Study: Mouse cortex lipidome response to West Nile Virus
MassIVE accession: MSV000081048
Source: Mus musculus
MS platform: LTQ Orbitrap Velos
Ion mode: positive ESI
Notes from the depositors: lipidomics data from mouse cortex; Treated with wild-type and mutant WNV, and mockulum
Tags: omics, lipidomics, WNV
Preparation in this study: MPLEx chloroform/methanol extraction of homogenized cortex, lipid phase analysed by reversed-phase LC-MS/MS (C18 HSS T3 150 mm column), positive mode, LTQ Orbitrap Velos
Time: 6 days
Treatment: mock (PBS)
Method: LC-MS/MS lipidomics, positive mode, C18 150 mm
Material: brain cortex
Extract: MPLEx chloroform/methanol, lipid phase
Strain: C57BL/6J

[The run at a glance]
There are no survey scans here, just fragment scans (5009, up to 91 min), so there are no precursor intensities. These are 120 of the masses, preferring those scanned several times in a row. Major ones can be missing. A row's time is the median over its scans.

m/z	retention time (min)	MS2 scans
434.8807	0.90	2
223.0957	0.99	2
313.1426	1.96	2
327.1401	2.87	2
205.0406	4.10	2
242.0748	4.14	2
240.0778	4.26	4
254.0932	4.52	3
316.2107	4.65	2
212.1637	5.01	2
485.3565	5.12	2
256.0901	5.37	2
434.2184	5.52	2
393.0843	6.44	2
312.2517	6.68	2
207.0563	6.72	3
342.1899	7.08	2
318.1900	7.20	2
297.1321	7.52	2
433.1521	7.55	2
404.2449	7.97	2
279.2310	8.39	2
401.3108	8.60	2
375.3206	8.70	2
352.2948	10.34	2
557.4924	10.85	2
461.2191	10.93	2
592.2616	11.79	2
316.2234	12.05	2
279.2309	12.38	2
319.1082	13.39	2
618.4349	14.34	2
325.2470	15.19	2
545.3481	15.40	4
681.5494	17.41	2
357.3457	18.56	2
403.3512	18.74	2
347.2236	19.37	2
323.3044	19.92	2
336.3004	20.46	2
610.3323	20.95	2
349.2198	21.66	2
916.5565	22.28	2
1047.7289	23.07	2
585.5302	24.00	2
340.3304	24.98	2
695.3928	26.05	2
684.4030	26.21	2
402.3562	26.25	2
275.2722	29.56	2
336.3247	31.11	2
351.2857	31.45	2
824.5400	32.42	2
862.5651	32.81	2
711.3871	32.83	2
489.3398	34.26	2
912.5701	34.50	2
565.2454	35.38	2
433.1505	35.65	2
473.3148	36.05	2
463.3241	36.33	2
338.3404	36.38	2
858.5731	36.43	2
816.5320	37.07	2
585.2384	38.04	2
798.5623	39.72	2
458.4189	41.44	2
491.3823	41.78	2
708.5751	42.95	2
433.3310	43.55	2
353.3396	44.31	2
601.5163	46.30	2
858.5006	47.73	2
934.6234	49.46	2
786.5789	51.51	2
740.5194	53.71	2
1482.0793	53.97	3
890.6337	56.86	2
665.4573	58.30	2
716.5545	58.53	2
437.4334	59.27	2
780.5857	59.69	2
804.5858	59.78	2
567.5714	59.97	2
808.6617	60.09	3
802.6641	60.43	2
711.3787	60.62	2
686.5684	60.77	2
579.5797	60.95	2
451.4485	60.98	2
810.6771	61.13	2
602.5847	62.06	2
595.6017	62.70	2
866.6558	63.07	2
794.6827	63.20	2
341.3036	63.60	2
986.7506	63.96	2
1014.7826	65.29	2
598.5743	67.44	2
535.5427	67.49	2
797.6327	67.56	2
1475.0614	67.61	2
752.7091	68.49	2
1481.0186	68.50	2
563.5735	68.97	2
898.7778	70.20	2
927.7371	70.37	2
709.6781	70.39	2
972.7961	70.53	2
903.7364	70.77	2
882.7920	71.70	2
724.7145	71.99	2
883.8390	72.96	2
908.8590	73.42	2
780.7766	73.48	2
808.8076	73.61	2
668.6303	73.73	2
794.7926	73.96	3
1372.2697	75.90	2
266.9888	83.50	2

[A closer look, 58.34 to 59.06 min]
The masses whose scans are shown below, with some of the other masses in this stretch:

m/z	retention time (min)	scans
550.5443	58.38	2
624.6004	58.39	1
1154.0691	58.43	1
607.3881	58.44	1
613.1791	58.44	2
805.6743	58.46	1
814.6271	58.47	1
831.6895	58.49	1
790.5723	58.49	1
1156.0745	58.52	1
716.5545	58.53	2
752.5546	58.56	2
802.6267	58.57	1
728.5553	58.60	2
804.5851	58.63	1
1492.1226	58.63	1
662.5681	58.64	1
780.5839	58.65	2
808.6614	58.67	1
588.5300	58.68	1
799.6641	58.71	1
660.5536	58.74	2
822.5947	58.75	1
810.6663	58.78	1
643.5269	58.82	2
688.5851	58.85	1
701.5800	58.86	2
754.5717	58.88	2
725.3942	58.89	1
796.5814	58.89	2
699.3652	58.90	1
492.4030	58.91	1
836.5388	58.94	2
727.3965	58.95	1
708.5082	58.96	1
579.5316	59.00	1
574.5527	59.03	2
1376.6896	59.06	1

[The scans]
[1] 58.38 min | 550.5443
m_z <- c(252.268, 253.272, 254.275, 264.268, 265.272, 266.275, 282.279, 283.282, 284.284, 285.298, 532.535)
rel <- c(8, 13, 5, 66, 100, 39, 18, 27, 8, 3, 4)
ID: The ion is C36H70NO2+. The selected precursor is its M+2 isotope peak.

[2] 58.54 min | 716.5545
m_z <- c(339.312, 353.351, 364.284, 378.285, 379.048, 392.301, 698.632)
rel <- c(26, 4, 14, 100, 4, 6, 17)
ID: Ion formula probably C40H79NO7P+.

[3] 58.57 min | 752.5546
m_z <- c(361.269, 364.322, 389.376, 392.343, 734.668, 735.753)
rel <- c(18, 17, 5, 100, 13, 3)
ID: Ion formula probably C43H79NO7P+. Confidence 0.71.
Peaks:
  389.376 C27H49O+

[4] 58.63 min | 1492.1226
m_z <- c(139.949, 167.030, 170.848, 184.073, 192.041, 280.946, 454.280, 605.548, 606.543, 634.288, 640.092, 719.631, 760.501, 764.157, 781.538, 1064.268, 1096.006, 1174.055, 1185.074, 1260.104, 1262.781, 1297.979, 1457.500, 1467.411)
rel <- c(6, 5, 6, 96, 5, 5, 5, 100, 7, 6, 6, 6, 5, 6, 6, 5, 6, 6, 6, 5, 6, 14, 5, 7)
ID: Ion formula probably C82H161N2O16P2+. Another ion of the same compound would help confirm this.

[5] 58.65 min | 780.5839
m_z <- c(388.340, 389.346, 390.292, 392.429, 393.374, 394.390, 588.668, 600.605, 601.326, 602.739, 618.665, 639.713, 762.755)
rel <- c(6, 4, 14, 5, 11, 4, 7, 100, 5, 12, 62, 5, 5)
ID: Ion formula probably C45H83NO7P+. Confidence 0.84. Class: Glycerophospholipids. A better scan would help confirm this.
Peaks:
  600.605 C41H78NO+ (C4H5O6P lost)

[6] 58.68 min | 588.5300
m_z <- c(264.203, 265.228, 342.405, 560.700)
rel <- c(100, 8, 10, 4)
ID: The ion is C36H71NNaO3+. Another ion of the same compound would help confirm this.

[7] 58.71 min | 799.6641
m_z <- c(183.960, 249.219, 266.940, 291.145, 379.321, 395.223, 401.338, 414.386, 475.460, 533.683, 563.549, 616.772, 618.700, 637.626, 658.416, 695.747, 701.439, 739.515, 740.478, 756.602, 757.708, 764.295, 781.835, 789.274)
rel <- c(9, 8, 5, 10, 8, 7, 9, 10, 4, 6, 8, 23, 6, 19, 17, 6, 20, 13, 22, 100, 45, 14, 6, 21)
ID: Ion formula probably C46H92N2O6P+. A better scan would help confirm this. Much of the strong signal is not assigned to this ion.

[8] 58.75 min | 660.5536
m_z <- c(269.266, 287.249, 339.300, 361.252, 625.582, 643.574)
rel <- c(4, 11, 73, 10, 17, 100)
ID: The ion is C41H74NO5+. A better scan would help confirm this. Much of the strong signal is not assigned to this ion.

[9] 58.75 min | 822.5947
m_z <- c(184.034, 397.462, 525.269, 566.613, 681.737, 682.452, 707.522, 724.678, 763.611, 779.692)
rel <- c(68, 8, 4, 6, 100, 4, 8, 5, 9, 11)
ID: Ion formula probably C47H85NO8P+. A better scan would help confirm this.

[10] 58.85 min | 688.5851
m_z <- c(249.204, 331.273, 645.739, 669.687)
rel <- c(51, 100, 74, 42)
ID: Ion formula probably C43H78NO5+. A better scan would help confirm this.

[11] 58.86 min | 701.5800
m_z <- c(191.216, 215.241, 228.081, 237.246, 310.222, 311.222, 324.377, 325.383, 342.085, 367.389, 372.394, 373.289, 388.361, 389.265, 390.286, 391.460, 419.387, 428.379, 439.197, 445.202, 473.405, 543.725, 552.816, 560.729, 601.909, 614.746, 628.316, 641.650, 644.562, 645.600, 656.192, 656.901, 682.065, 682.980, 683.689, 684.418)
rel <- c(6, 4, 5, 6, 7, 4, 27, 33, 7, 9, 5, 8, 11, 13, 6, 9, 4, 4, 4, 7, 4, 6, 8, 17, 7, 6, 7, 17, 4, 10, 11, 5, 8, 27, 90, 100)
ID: Ion formula probably C43H77N2O5+. Another ion of the same compound would help confirm this. Much of the strong signal is not assigned to this ion.

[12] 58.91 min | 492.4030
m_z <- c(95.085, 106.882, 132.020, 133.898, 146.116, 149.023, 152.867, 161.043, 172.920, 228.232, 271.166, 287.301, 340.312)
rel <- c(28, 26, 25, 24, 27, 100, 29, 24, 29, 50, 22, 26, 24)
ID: Ion formula probably C30H54NO4+. Confidence 0.74.
Peaks:
  340.312 C25H40+•
  228.232 C14H30NO+
  149.023 C8H5O3+
  95.085 C7H11+

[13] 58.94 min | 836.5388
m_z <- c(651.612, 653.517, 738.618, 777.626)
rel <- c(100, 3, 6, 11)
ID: The ion is C46H79NO10P+. A better scan would help confirm this.

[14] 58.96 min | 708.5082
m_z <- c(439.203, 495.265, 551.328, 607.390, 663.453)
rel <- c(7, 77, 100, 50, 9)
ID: Ranked ion formulas (unconfirmed): C44H71NO4P+, score 0.18. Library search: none.

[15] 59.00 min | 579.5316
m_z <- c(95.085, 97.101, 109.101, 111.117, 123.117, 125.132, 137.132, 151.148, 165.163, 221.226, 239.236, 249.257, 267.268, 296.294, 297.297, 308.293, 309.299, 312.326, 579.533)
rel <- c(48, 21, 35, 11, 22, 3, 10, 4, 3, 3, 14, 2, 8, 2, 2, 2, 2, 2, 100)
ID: Ion formula probably C37H71O4+.
Peaks:
  579.533 precursor
  267.268 C18H35O+
  249.257 C18H33+
  239.236 C16H31O+
  221.226 C16H29+
  165.163 C12H21+
  151.148 C11H19+
  137.132 C10H17+
  125.132 C9H17+
  123.117 C9H15+
  111.117 C8H15+
  109.101 C8H13+
  97.101 C7H13+
  95.085 C7H11+

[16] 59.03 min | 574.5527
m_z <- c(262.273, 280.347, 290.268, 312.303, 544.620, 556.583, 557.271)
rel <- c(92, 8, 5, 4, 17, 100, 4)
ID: The ion is C38H72NO2+. A better scan would help confirm this. Much of the strong signal is not assigned to this ion.

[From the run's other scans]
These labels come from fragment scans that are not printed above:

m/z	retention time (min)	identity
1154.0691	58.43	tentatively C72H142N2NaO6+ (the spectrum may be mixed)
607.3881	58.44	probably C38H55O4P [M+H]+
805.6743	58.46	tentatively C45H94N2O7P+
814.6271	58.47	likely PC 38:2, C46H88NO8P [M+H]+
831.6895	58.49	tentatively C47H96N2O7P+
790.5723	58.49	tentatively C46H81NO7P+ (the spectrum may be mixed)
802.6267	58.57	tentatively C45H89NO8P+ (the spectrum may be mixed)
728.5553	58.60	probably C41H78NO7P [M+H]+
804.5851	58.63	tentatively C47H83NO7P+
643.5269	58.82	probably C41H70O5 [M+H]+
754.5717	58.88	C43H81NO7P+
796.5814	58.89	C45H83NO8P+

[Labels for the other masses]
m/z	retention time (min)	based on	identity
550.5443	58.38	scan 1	perhaps an isotope peak of C36H70NO2+
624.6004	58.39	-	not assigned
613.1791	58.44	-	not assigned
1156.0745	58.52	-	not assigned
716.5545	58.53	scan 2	tentatively C40H79NO7P+
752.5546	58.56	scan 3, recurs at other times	tentatively C43H79NO7P+ (perhaps background, or a peak's tail)
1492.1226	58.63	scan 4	tentatively C82H161N2O16P2+
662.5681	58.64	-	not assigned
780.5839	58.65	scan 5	tentatively C45H83NO7P+
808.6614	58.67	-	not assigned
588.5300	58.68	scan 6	probably C36H71NNaO3+
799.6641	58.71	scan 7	tentatively C46H92N2O6P+ (the spectrum may be mixed)
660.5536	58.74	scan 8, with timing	probably [M+NH4]+ of the molecule that gives 643.5269 (C41H70O5)
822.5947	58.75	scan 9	tentatively C47H85NO8P+
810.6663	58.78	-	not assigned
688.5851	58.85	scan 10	tentatively C43H78NO5+
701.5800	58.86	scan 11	tentatively C43H77N2O5+ (the spectrum may be mixed)
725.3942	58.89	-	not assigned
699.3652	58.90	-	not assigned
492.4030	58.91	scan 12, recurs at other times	tentatively C30H54NO4+ (perhaps background, or a peak's tail)
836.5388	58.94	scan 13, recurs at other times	probably C46H79NO10P+ (perhaps background, or a peak's tail)
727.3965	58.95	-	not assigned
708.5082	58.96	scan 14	not assigned
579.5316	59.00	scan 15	tentatively C37H71O4+
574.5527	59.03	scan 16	probably C38H72NO2+ (the spectrum may be mixed)
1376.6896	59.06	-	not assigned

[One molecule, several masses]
- At 58.82 min, 2 masses probably come from one molecule, C41H70O5: 643.5269 [M+H]+ and 660.5536 [M+NH4]+.